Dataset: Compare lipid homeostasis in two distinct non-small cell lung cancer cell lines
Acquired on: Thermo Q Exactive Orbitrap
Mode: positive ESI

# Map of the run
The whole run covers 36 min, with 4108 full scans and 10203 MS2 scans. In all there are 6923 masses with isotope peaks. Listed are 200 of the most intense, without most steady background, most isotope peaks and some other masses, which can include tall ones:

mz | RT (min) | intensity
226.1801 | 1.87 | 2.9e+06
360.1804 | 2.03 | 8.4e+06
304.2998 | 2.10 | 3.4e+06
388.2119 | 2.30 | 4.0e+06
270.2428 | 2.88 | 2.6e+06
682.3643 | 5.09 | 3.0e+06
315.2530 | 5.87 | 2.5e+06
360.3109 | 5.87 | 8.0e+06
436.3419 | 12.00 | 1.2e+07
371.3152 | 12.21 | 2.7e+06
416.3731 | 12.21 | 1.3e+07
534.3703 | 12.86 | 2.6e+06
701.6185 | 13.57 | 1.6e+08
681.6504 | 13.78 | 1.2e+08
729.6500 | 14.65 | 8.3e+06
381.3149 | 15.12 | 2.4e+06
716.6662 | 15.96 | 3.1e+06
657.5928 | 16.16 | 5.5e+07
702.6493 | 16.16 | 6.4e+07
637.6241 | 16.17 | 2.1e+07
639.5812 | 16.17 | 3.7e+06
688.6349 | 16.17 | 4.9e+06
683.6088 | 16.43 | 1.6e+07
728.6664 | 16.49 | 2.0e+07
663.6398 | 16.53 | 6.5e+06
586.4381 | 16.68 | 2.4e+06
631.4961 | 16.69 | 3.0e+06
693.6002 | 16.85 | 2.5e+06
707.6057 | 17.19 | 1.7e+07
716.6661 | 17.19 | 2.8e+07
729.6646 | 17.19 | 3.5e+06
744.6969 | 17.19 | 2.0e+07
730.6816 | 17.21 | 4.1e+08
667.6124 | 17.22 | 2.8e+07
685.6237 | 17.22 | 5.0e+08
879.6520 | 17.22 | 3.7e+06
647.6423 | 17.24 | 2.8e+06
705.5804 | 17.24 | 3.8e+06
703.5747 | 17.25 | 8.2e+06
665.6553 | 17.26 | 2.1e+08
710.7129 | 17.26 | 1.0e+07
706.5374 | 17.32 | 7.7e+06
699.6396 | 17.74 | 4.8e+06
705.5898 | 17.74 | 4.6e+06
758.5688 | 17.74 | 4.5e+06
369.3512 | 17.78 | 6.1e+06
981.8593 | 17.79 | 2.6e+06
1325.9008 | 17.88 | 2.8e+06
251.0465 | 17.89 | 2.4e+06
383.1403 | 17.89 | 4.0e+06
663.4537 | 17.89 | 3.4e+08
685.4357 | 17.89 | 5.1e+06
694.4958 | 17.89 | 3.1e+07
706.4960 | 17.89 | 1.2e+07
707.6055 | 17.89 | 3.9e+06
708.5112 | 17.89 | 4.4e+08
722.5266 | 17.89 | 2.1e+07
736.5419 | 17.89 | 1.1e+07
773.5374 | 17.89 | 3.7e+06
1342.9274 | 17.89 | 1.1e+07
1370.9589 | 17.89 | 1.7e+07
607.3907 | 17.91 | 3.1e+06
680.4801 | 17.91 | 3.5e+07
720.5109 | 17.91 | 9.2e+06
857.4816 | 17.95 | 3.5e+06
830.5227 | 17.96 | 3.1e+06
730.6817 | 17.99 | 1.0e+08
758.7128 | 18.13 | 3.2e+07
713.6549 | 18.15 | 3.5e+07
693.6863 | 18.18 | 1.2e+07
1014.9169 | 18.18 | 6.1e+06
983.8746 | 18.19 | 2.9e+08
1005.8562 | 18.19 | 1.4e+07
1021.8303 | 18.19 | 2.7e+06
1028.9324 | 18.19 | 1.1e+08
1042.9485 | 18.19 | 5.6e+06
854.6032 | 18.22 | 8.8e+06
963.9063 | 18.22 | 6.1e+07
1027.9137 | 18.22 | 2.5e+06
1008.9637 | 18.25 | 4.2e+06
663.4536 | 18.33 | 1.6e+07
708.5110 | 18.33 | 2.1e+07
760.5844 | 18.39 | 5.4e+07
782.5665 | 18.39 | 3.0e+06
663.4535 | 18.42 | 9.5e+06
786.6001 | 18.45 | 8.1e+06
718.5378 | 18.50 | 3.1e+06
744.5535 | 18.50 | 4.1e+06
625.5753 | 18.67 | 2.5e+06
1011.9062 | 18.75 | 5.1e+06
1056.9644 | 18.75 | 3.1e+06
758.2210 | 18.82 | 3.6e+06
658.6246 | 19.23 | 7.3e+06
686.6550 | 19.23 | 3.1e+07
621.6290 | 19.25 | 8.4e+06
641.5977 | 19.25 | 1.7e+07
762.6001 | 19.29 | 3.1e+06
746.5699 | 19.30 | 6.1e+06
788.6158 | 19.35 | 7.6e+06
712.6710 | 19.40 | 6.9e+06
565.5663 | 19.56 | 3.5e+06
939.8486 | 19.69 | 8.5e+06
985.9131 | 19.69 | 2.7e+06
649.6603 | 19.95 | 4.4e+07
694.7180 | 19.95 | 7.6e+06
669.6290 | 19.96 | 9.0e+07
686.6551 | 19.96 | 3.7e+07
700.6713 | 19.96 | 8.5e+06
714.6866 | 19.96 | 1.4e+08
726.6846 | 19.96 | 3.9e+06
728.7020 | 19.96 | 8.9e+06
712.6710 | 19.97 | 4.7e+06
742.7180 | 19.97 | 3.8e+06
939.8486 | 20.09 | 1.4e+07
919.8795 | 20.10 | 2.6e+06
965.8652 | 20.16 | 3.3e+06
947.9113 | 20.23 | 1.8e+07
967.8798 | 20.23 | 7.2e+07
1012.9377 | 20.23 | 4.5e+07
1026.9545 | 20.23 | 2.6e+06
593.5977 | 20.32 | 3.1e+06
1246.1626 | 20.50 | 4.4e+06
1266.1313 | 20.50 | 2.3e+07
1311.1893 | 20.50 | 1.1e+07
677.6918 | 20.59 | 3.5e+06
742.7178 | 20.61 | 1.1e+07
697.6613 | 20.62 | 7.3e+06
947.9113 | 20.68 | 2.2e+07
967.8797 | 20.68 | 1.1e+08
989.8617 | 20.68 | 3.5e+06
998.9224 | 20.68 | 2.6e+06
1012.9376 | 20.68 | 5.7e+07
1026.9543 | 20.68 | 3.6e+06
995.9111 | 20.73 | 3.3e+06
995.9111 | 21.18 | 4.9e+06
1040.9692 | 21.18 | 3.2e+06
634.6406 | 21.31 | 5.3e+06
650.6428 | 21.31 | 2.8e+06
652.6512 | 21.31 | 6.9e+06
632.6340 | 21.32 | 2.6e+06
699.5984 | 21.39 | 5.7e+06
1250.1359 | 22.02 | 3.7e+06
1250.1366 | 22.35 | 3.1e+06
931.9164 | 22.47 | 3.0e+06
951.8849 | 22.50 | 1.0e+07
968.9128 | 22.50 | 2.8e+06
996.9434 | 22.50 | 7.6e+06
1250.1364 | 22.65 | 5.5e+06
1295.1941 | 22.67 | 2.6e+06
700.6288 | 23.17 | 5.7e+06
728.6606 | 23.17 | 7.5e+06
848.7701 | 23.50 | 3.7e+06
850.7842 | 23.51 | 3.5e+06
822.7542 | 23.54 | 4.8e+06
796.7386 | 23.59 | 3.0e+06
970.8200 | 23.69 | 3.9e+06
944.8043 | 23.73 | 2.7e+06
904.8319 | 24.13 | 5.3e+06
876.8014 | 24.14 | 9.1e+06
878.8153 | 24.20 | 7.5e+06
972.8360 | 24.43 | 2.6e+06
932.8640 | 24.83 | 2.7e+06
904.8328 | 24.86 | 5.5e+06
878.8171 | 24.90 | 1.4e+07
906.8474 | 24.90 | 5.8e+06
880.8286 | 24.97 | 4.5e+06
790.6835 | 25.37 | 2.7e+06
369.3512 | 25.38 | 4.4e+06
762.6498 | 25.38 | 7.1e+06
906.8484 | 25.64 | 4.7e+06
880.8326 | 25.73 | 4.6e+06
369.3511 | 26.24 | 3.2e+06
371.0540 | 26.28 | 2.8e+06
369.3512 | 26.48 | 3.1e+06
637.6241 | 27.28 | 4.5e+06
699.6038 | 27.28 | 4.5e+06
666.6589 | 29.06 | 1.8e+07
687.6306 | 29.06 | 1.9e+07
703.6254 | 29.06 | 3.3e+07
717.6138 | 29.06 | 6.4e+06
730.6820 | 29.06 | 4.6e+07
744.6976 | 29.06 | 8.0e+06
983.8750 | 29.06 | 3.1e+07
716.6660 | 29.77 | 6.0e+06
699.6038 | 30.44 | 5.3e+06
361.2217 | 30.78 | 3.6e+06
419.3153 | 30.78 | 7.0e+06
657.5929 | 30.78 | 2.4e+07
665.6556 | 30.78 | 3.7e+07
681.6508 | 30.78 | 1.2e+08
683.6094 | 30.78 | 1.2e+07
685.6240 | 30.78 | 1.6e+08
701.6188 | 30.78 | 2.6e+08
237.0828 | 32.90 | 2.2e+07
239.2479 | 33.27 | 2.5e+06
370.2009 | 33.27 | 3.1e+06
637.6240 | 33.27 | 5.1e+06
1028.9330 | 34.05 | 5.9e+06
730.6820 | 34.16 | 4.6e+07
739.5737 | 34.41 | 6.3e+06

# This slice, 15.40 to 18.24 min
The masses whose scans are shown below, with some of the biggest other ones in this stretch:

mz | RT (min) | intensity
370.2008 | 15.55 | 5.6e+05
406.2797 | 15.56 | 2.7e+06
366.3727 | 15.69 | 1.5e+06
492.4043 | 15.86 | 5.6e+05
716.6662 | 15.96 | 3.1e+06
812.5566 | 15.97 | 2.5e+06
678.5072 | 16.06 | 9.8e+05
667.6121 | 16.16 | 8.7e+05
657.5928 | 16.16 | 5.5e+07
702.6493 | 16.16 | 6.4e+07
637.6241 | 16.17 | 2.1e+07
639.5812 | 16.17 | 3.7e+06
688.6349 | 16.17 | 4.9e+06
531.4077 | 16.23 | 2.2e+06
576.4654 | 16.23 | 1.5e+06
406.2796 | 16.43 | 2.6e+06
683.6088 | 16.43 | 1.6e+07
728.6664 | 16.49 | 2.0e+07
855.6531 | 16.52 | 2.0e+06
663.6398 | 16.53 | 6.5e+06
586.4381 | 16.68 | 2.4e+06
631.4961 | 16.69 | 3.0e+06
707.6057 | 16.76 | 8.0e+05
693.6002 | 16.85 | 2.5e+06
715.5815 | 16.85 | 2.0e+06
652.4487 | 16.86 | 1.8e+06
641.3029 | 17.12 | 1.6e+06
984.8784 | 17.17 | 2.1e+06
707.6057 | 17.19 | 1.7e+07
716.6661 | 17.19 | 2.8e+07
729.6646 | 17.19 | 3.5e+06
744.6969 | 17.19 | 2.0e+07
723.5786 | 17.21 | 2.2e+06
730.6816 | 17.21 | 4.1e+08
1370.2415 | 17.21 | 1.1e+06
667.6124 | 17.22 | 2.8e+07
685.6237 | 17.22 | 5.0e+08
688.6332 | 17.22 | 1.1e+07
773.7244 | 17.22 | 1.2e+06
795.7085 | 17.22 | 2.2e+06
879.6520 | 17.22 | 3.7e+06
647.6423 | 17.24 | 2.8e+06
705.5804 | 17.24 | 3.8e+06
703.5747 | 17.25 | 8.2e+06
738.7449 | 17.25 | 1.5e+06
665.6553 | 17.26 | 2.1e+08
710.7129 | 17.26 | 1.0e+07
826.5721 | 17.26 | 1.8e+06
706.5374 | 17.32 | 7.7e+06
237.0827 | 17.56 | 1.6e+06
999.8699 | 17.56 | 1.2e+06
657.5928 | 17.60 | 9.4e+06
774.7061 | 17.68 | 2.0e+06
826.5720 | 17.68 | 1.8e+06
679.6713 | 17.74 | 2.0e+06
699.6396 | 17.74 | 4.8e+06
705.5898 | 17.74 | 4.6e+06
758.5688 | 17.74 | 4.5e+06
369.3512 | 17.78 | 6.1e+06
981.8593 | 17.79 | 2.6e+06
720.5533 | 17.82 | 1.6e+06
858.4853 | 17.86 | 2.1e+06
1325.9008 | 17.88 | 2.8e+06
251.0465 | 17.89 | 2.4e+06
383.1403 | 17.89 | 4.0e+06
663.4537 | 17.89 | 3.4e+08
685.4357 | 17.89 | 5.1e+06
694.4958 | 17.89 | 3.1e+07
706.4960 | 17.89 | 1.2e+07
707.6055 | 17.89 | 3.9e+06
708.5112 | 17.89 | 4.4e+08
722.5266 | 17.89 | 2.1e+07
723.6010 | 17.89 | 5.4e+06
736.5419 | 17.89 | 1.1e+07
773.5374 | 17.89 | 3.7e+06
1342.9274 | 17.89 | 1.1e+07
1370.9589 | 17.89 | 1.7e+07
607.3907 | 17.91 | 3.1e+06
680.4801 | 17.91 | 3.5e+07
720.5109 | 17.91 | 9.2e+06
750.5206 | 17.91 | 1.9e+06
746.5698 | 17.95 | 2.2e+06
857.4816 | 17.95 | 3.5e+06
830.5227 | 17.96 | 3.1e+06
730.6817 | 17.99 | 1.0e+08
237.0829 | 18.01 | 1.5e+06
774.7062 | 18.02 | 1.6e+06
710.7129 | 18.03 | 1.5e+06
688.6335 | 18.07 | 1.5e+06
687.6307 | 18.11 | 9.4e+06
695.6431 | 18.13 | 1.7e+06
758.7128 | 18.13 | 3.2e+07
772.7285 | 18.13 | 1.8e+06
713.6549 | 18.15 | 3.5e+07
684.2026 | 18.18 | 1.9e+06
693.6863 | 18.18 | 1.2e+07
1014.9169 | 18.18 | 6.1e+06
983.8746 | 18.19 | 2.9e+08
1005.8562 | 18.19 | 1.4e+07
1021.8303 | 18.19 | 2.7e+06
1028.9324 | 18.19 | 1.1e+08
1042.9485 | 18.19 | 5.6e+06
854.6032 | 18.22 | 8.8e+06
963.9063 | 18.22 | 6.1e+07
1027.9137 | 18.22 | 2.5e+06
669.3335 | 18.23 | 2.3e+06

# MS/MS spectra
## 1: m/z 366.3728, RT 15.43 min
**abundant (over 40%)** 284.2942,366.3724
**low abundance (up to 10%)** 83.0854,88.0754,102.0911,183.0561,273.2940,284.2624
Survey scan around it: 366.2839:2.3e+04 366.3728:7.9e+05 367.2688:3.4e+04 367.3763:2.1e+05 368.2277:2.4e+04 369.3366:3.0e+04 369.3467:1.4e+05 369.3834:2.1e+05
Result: Ion C24H48NO+, likely [M+H]+ of C24H47NO; structure open. (p = 0.80).
Peak formulas, by exact mass:
366.3724 C24H48NO+ precursor
284.2942 C18H38NO+
102.0911 C5H12NO+
Possible structures for C24H47NO [M+H]+ (probability):
N-cyclohexyloctadecanamide, CCCCCCCCCCCCCCCCCC(=O)NC1CCCCC1, p=0.46
something else, p=0.54

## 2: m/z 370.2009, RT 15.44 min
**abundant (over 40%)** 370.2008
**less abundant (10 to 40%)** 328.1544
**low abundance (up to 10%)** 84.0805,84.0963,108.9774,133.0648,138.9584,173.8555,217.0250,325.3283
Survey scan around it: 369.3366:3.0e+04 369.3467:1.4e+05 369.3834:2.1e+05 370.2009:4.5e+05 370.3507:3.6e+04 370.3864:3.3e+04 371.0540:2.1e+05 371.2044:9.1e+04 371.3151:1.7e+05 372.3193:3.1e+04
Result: The ion is C22H28NO4+. A better scan would help confirm this.

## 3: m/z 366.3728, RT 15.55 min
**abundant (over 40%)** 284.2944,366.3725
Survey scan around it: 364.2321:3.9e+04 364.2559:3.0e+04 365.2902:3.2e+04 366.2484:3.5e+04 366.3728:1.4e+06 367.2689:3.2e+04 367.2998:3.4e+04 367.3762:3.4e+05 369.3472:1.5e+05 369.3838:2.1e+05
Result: The ion is C24H48NO+. (p = 0.94).
Peak formulas, by exact mass:
366.3725 C24H48NO+ precursor
284.2944 C18H38NO+
Possible structures for C24H47NO [M+H]+ (probability):
N-cyclohexyloctadecanamide, CCCCCCCCCCCCCCCCCC(=O)NC1CCCCC1, p=0.17
N-(3-ethylcyclobutyl)octadecanamide, CCCCCCCCCCCCCCCCCC(=O)NC1CC(CC)C1, p=0.06
something else, p=0.77

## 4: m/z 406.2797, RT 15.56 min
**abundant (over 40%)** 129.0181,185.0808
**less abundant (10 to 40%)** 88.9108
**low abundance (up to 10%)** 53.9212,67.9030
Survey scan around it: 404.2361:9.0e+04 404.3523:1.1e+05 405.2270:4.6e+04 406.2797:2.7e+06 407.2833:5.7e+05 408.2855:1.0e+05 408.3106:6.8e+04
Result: Ion C20H40NO7+, likely [M+NH4]+ of C20H36O7; structure open. (p = 0.93). Class: Carboxylic acids and derivatives. A better scan would help confirm this.
Peak formulas, by exact mass:
185.0808 C9H13O4+
129.0181 C5H5O4+
Possible structures for C20H36O7 [M+NH4]+ (probability):
CCCCCCOC(=O)C(O)(CC(=O)OCCCC)CC(=O)OCCCC, p=0.25
CCCCCCOC(=O)CC(O)(CC(=O)OCCCC)C(=O)OCCCC (in silico), p=0.13
tributyl 2-ethoxypropane-1,2,3-tricarboxylate, CCCCOC(=O)CC(CC(=O)OCCCC)(OCC)C(=O)OCCCC, p=0.03
something else, p=0.59

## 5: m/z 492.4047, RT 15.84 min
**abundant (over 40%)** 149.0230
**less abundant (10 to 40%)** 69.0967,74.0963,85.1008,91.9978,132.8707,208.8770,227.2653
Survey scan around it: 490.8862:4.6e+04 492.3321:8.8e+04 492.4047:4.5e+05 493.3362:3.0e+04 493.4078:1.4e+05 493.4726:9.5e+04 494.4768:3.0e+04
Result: Fragments with one fitting formula: 85.1008 C6H13+, 74.0963 C4H12N+.

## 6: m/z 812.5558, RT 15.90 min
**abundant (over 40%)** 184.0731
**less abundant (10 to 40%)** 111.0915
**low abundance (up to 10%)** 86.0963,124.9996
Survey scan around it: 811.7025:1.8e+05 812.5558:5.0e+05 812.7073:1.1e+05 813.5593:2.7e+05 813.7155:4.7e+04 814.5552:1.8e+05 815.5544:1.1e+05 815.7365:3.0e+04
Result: Fragments with one fitting formula: 111.0915 C6H11N2+, 86.0963 C5H12N+.

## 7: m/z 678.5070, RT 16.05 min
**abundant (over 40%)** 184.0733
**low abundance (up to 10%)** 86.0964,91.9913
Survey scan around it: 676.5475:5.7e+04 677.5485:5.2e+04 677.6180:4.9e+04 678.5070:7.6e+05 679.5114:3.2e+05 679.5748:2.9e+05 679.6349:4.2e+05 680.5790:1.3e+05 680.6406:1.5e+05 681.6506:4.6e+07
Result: Ion C36H73NO8P+, likely [M+H]+ of C36H72NO8P; structure open. (p = 1.00). Class: Glycerophospholipids.
Peak formulas, by exact mass:
184.0733 C5H15NO4P+
86.0964 C5H12N+

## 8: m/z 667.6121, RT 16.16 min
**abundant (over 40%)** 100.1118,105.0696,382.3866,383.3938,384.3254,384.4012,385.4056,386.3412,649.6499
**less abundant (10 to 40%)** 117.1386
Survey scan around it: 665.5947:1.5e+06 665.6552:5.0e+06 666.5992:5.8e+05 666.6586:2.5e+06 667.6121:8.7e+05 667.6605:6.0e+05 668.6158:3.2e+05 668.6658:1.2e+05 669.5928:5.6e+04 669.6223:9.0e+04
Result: Tentative composition C44H79N2O2+. This ion alone may not settle the call.

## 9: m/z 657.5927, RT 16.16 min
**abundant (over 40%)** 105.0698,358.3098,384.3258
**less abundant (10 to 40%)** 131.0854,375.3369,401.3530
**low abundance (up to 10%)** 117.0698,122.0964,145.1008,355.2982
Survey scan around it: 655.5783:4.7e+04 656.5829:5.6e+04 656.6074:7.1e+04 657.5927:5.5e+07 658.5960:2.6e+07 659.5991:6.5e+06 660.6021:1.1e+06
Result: Tentative composition C42H77N2O3+. (p = 0.65).
Peak formulas, by exact mass:
401.3530 C26H45N2O+
384.3258 C26H42NO+
375.3369 C24H43N2O+
358.3098 C24H40NO+
355.2982 C25H39O+
145.1008 C11H13+
131.0854 C10H11+
122.0964 C8H12N+
117.0698 C9H9+
105.0698 C8H9+

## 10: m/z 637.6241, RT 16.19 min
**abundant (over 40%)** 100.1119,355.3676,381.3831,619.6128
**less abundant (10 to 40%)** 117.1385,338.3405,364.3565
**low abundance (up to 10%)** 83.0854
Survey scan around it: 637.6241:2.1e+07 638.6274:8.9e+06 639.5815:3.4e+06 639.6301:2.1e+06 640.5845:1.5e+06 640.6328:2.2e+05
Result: Ion C40H81N2O3+, likely [M+H]+ of C40H80N2O3; structure open. (p = 0.98). Class: Fatty Acyls.
Peak formulas, by exact mass:
619.6128 C40H79N2O2+
381.3831 C24H49N2O+
364.3565 C24H46NO+
355.3676 C22H47N2O+
338.3405 C22H44NO+
117.1385 C6H17N2+
100.1119 C6H14N+
83.0854 C6H11+

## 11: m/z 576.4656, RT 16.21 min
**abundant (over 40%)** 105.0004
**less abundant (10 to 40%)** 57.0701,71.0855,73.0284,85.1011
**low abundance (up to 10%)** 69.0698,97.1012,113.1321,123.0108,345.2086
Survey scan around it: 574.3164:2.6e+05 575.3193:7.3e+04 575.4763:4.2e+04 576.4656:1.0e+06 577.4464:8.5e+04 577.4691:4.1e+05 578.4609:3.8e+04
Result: Ion C32H66NO5S+, likely [M+NH4]+ of C32H62O5S; structure open. (p = 0.89). Class: Carboxylic acids and derivatives.
Peak formulas, by exact mass:
123.0108 C3H7O3S+
113.1321 C8H17+
105.0004 C3H5O2S+
97.1012 C7H13+
85.1011 C6H13+
73.0284 C3H5O2+
71.0855 C5H11+
69.0698 C5H9+
57.0701 C4H9+
Possible structures for C32H62O5S [M+NH4]+ (probability):
CCCCCCCCCCCCCCOC(=O)CCS(=O)CCC(=O)OCCCCCCCCCCCC (in silico), p=0.20
something else, p=0.80

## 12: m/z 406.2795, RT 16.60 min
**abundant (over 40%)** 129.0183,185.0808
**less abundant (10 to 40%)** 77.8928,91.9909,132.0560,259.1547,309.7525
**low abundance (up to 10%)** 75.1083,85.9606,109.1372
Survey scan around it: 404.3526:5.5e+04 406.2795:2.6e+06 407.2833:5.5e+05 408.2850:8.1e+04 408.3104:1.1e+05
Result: Ion C20H40NO7+, likely [M+NH4]+ of C20H36O7; structure open. (p = 0.95). Class: Carboxylic acids and derivatives.
Peak formulas, by exact mass:
259.1547 C13H23O5+
185.0808 C9H13O4+
132.0560 C9H8O+•
129.0183 C5H5O4+
Possible structures for C20H36O7 [M+NH4]+ (probability):
CCCCCCOC(=O)C(O)(CC(=O)OCCCC)CC(=O)OCCCC, p=0.28
CCCCCCOC(=O)CC(O)(CC(=O)OCCCC)C(=O)OCCCC (in silico), p=0.15
tributyl 2-ethoxypropane-1,2,3-tricarboxylate, CCCCOC(=O)CC(CC(=O)OCCCC)(OCC)C(=O)OCCCC, p=0.04
something else, p=0.53

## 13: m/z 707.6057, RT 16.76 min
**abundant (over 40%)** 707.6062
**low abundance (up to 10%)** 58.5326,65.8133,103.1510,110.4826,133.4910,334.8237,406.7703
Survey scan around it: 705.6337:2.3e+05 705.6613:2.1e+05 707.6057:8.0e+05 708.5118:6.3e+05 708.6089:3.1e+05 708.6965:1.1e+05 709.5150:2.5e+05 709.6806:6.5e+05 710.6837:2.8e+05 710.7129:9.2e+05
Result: Tentative composition C44H80N2NaO3+. This ion alone may not settle the call.

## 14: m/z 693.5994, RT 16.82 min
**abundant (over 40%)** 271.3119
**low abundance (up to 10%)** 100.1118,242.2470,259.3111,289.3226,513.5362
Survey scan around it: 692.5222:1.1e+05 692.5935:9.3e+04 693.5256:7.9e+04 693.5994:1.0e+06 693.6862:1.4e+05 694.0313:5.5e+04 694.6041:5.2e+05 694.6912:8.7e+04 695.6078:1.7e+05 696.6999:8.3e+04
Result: Candidate ion formulas, none certain: C38H81N2O8+ 0.08.

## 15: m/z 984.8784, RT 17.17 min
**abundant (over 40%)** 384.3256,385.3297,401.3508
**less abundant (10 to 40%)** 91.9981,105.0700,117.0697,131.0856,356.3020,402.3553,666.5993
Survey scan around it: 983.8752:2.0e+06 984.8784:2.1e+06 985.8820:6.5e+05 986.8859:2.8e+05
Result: Fragments with one fitting formula: 131.0856 C10H11+, 117.0697 C9H9+, 105.0700 C8H9+.

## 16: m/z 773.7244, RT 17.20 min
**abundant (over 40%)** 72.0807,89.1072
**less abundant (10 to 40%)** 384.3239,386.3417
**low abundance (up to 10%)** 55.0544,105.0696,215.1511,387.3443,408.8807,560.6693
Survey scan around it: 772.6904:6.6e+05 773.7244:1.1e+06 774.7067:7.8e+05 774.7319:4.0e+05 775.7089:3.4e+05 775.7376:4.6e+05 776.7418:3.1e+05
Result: Fragments with one fitting formula: 105.0696 C8H9+, 89.1072 C4H13N2+, 72.0807 C4H10N+, 55.0544 C4H7+.

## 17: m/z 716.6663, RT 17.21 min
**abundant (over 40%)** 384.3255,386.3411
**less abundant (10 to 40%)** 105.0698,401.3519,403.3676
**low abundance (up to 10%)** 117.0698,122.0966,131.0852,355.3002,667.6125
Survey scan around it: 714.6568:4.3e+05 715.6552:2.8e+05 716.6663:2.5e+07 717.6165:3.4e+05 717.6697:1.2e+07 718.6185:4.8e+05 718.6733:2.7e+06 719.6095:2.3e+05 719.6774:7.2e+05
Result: Candidate ion formulas, none certain: C43H91NO4P+ 0.21; C45H86N3O3+ 0.15. Fragments with one fitting formula: 131.0852 C10H11+, 122.0966 C8H12N+, 117.0698 C9H9+, 105.0698 C8H9+.

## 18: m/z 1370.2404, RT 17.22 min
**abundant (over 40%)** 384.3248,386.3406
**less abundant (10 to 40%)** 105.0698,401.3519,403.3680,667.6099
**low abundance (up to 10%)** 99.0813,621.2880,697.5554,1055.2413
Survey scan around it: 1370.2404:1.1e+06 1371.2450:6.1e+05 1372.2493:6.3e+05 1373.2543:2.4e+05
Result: Tentative composition C88H161N4O6+. (p = 0.83). Class: Fatty Acyls. This ion alone may not settle the call.
Peak formulas, by exact mass:
403.3680 C26H47N2O+
401.3519 C26H45N2O+
386.3406 C26H44NO+
384.3248 C26H42NO+
105.0698 C8H9+
99.0813 C6H11O+

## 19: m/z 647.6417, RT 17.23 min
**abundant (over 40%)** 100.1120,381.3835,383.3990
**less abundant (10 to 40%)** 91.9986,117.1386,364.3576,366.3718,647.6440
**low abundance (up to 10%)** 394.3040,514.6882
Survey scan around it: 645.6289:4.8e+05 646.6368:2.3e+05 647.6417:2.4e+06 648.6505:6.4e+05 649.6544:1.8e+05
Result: Ion C42H83N2O2+, likely [M+H]+ of C42H82N2O2; structure open. (p = 0.94). Class: Fatty Acyls.
Peak formulas, by exact mass:
647.6440 C42H83N2O2+ precursor
383.3990 C24H51N2O+
381.3835 C24H49N2O+
366.3718 C24H48NO+
364.3576 C24H46NO+
117.1386 C6H17N2+
100.1120 C6H14N+
Possible structures for C42H82N2O2 [M+H]+ (probability):
CCCCCCCCC=CCCCCCCCC(=O)NCCCCC(C)NC(=O)CCCCCCCCCCCCCCCCC, p=0.20
CCCCCCCCC=CCCCCCCCC(=O)NCCCCCCNC(=O)CCCCCCCCCCCCCCCCC (in silico), p=0.13
something else, p=0.67

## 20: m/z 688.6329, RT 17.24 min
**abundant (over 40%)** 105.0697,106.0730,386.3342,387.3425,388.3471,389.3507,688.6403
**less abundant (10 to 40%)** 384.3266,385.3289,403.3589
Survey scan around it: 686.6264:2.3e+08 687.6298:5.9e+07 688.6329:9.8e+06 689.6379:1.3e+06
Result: Fragments with one fitting formula: 105.0697 C8H9+.

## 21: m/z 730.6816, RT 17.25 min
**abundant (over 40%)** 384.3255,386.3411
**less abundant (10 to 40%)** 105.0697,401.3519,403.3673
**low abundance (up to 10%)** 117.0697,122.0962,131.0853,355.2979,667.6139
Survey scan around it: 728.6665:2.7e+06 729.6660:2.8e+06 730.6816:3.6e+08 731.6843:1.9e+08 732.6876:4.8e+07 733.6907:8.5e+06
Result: Candidate ion formulas, none certain: C46H88N3O3+ 0.30. Fragments with one fitting formula: 131.0853 C10H11+, 122.0962 C8H12N+, 117.0697 C9H9+, 105.0697 C8H9+.

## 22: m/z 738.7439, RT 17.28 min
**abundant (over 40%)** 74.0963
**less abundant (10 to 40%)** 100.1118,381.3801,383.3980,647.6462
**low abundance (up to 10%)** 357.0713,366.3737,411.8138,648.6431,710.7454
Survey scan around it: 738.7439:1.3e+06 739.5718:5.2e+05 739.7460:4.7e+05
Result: Fragments with one fitting formula: 100.1118 C6H14N+, 74.0963 C4H12N+.

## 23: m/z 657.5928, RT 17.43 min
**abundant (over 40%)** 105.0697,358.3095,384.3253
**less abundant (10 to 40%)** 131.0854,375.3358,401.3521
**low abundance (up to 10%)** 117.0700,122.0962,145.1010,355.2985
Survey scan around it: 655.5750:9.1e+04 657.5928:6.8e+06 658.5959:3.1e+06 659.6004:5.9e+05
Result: Tentative composition C42H77N2O3+. (p = 0.65).
Peak formulas, by exact mass:
401.3521 C26H45N2O+
384.3253 C26H42NO+
375.3358 C24H43N2O+
358.3095 C24H40NO+
355.2985 C25H39O+
131.0854 C10H11+
122.0962 C8H12N+
117.0700 C9H9+
105.0697 C8H9+

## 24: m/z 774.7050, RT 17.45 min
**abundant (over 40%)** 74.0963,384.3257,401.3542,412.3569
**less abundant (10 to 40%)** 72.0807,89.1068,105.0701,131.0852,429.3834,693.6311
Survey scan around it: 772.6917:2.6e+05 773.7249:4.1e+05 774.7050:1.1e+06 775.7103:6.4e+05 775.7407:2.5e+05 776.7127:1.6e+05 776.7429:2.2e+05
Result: Fragments with one fitting formula: 131.0852 C10H11+, 105.0701 C8H9+, 89.1068 C4H13N2+, 74.0963 C4H12N+, 72.0807 C4H10N+.

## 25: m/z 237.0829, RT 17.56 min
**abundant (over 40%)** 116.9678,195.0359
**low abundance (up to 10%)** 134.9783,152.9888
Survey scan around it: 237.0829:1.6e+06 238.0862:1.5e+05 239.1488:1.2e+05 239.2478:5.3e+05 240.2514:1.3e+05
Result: Likely inorganic or metal-containing ion. (p = 0.93)

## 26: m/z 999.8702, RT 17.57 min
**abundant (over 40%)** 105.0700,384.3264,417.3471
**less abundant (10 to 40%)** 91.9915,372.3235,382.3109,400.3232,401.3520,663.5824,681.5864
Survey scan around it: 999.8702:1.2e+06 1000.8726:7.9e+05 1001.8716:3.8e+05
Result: Fragments with one fitting formula: 105.0700 C8H9+.

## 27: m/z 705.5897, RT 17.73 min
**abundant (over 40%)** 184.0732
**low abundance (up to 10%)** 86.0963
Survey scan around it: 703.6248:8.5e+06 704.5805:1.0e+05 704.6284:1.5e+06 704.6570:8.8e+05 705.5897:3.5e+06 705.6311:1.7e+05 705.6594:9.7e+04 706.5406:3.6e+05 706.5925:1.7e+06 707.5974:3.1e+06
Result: The ion is C39H82N2O6P+. (p = 1.00). Class: Sphingolipids.
Peak formulas, by exact mass:
184.0732 C5H15NO4P+
86.0963 C5H12N+

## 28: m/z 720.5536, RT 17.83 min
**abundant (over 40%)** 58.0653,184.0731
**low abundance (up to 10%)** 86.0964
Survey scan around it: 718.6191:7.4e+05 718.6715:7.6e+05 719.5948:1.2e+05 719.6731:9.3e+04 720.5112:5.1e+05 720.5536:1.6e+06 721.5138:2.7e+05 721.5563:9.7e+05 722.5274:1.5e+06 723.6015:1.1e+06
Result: Fragments are those of a phosphatidylcholine. Mass fits PC 31:0, C39H78NO8P, as [M+H]+.
Peak formulas, by exact mass:
184.0731 C5H15NO4P+
86.0964 C5H12N+
58.0653 C3H8N+

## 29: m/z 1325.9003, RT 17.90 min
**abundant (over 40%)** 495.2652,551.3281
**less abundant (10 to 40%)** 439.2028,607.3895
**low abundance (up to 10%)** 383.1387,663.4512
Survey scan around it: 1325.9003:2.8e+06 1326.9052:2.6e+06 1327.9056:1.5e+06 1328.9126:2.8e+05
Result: [2M+H]+ of C42H63O4P, probably Tris(2,4-di-tert-butylphenyl)phosphate, CC(C)(C)c1ccc(OP(=O)(Oc2ccc(C(C)(C)C)cc2C(C)(C)C)Oc2ccc(C(C)(C)C)cc2C(C)(C)C)c(C(C)(C)C)c1. (p = 0.80) Class: Organic phosphoric acids and derivatives. This ion alone may not settle the call.

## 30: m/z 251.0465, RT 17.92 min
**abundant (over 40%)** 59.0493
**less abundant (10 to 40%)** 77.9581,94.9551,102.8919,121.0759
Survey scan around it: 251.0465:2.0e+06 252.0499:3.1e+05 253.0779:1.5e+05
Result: Fragments with one fitting formula: 121.0759 C7H9N2+, 59.0493 C3H7O+.

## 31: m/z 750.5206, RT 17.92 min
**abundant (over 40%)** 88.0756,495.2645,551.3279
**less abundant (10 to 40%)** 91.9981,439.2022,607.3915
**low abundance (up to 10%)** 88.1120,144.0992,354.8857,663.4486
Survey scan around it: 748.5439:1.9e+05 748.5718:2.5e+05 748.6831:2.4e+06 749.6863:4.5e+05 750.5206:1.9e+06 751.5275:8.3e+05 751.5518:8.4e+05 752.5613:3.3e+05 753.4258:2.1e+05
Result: Candidate ion formulas, none certain: C46H73NO5P+ 0.09. Fragments with one fitting formula: 88.1120 C5H14N+, 88.0756 C4H10NO+.

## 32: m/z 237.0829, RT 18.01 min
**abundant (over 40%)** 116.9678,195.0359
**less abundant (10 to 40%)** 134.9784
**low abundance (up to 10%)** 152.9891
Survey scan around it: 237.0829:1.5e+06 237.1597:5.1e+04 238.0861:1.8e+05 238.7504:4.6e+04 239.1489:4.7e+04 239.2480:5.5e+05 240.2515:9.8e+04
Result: Likely inorganic or metal-containing ion. (p = 0.93)

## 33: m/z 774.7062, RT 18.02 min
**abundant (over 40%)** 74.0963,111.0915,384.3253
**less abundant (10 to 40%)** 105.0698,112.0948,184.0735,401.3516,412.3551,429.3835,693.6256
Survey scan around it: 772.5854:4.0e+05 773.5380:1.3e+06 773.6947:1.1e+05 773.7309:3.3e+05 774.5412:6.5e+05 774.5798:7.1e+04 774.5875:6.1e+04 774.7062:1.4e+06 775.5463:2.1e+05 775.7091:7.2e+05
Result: Fragments with one fitting formula: 111.0915 C6H11N2+, 105.0698 C8H9+, 74.0963 C4H12N+.

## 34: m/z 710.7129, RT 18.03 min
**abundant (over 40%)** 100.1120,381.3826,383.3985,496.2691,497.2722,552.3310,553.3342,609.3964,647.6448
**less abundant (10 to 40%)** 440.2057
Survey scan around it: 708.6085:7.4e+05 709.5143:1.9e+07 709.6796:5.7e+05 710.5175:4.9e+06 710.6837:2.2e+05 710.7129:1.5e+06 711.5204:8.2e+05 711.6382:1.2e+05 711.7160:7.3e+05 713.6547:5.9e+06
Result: Tentative composition C44H92N3O3+. This ion alone may not settle the call. Much of the strong signal is not assigned to this ion. The spectrum may be mixed.

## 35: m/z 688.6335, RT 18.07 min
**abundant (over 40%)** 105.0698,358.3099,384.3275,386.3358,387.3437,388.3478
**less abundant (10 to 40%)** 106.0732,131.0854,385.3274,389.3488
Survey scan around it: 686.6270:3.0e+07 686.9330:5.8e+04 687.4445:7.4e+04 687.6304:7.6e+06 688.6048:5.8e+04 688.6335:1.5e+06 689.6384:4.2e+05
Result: Fragments with one fitting formula: 131.0854 C10H11+, 105.0698 C8H9+.

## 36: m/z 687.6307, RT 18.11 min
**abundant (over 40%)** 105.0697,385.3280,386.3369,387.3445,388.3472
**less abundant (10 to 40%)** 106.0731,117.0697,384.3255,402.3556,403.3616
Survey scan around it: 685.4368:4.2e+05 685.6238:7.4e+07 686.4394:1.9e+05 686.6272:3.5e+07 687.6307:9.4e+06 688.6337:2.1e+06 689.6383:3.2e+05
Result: Fragments with one fitting formula: 117.0697 C9H9+, 105.0697 C8H9+.

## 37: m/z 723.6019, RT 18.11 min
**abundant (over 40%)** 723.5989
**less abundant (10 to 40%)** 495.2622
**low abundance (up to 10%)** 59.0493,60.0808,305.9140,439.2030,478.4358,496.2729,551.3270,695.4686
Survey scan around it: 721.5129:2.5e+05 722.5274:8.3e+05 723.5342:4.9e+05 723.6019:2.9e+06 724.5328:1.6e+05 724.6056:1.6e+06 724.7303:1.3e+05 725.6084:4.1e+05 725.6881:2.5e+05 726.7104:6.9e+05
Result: Fragments with one fitting formula: 60.0808 C3H10N+, 59.0493 C3H7O+.

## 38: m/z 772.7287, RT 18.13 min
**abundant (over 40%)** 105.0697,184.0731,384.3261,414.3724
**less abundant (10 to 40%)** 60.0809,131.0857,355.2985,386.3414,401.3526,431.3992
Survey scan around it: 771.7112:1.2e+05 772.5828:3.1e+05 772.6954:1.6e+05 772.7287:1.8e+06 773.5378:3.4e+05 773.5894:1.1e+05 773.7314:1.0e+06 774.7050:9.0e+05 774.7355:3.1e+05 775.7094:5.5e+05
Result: Fragments with one fitting formula: 131.0857 C10H11+, 105.0697 C8H9+, 60.0809 C3H10N+.

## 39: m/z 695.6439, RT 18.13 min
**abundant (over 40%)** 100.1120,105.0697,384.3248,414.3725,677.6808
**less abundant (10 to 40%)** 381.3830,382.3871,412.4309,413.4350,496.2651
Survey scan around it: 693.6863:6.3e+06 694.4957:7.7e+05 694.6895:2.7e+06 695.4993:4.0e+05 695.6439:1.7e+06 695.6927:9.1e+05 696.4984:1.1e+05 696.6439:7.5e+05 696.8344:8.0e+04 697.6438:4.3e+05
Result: Candidate ion formulas, none certain: C46H83N2O2+ 0.56. Assuming C46H83N2O2+: peaks explained: 414.3725 C28H48NO+, 413.4350 C27H57O2+, 384.3248 C26H42NO+, 381.3830 C24H49N2O+, 105.0697 C8H9+, 100.1120 C6H14N+.

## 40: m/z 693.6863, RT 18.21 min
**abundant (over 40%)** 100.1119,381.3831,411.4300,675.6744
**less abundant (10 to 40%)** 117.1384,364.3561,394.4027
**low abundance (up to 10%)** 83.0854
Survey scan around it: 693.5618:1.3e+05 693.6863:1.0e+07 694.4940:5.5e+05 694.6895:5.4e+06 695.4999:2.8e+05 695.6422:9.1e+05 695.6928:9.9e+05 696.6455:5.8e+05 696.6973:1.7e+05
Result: Tentative composition C44H89N2O3+. (p = 0.80).
Peak formulas, by exact mass:
675.6744 C44H87N2O2+
411.4300 C26H55N2O+
394.4027 C26H52NO+
381.3831 C24H49N2O+
364.3561 C24H46NO+
117.1384 C6H17N2+
100.1119 C6H14N+
83.0854 C6H11+

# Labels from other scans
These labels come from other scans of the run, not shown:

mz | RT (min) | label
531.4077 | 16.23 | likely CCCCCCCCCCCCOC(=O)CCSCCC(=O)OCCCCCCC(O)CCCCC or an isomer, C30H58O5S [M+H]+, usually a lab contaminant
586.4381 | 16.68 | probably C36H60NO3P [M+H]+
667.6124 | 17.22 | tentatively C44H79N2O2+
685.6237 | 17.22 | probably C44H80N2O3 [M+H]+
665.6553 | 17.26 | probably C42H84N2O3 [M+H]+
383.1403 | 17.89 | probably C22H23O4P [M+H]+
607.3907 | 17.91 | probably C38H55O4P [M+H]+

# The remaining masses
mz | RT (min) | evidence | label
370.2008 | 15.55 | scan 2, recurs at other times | probably C22H28NO4+ (perhaps background, or a peak's tail)
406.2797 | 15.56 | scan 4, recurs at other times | probably C20H36O7 [M+NH4]+ (perhaps background, or a peak's tail)
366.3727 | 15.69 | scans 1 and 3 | probably C24H47NO [M+H]+
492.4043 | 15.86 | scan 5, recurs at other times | unassigned (perhaps background, or a peak's tail)
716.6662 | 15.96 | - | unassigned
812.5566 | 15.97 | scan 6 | unassigned
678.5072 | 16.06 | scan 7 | probably C36H72NO8P [M+H]+
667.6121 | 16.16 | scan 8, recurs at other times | tentatively C44H79N2O2+ (perhaps background, or a peak's tail)
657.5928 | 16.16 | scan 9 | tentatively C42H77N2O3+
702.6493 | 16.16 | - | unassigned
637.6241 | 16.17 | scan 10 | probably C40H80N2O3 [M+H]+
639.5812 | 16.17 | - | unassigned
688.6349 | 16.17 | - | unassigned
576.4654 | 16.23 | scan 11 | probably C32H62O5S [M+NH4]+
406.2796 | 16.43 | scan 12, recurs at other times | probably C20H36O7 [M+NH4]+ (perhaps background, or a peak's tail)
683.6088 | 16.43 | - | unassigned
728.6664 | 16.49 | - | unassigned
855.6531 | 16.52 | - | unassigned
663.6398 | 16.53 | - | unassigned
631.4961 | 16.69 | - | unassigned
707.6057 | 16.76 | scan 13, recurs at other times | tentatively C44H80N2NaO3+ (perhaps background, or a peak's tail)
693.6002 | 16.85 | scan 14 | unassigned
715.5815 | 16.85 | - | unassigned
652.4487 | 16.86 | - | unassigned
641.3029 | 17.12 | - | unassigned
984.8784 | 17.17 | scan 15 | unassigned
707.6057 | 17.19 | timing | probably [M+Na]+ of the molecule that gives 685.6237 (C44H80N2O3)
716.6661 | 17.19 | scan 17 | unassigned
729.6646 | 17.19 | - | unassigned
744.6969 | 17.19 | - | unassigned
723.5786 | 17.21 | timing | probably [M+K]+ of the molecule that gives 685.6237 (C44H80N2O3)
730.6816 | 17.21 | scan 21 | unassigned
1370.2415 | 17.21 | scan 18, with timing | probably [2M+H]+ of the molecule that gives 685.6237 (C44H80N2O3)
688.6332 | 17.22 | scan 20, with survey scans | probably an isotope peak of 685.6237
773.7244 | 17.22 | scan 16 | unassigned
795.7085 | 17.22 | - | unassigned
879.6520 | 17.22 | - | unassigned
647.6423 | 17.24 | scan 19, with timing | probably [M+H-H2O]+ of the molecule that gives 665.6553 (C42H84N2O3)
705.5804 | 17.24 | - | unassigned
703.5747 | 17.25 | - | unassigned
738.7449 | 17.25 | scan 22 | unassigned
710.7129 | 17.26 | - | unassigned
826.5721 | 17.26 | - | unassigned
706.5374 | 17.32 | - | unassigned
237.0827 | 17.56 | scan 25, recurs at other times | probably an inorganic or metal-containing ion (perhaps background, or a peak's tail)
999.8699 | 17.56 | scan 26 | unassigned
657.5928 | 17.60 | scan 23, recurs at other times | tentatively C42H77N2O3+ (perhaps background, or a peak's tail)
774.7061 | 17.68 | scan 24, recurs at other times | unassigned (perhaps background, or a peak's tail)
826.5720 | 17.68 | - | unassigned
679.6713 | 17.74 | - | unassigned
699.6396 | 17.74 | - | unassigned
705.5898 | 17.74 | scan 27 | C39H82N2O6P+
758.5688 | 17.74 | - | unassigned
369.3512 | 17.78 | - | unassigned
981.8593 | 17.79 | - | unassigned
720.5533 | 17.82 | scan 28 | PC 31:0, C39H78NO8P [M+H]+
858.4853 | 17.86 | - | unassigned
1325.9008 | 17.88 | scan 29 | likely Tris(2,4-di-tert-butylphenyl)phosphate, C42H63O4P [2M+H]+, usually a lab contaminant
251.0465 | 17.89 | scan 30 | unassigned
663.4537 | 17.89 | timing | probably [M+H]+ of the molecule that gives 1325.9008 (likely Tris(2,4-di-tert-butylphenyl)phosphate), usually a lab contaminant
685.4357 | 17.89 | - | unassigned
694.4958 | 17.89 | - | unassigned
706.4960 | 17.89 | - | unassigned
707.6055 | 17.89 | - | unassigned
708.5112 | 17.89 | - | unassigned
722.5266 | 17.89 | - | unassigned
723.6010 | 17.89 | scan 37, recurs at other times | unassigned (perhaps background, or a peak's tail)
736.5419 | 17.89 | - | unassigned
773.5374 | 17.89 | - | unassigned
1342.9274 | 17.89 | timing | probably [2M+NH4]+ of the molecule that gives 1325.9008 (likely Tris(2,4-di-tert-butylphenyl)phosphate), usually a lab contaminant
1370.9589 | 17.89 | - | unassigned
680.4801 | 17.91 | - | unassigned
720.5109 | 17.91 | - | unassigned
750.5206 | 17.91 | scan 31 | unassigned
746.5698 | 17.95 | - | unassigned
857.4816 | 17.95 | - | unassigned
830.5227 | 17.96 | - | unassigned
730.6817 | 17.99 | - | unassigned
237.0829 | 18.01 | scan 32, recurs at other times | probably an inorganic or metal-containing ion (perhaps background, or a peak's tail)
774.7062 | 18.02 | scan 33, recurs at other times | unassigned (perhaps background, or a peak's tail)
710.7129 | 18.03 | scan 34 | tentatively C44H92N3O3+ (the spectrum may be mixed)
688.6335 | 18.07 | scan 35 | unassigned
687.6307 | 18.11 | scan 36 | unassigned
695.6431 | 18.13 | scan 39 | unassigned
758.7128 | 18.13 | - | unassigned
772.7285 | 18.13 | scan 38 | unassigned
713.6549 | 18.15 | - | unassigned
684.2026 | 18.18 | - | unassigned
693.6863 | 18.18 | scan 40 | tentatively C44H89N2O3+
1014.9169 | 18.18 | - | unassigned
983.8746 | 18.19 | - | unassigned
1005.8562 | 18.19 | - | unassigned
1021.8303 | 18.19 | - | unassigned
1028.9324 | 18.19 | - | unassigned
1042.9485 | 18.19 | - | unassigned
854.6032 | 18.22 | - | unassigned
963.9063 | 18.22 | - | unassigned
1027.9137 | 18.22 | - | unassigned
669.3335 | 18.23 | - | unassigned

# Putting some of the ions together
- At 17.22 min, 4 masses probably come from one molecule, C44H80N2O3: 685.6237 [M+H]+, 707.6057 [M+Na]+, 723.5786 [M+K]+ and 1370.2415 [2M+H]+.
- At 17.26 min, 2 masses probably come from one molecule, C42H84N2O3: 665.6553 [M+H]+ and 647.6423 [M+H-H2O]+.
- At 17.88 min, 3 masses probably come from one molecule, likely Tris(2,4-di-tert-butylphenyl)phosphate (C42H63O4P), usually a lab contaminant: 1325.9008 [2M+H]+, 663.4537 [M+H]+ and 1342.9274 [2M+NH4]+.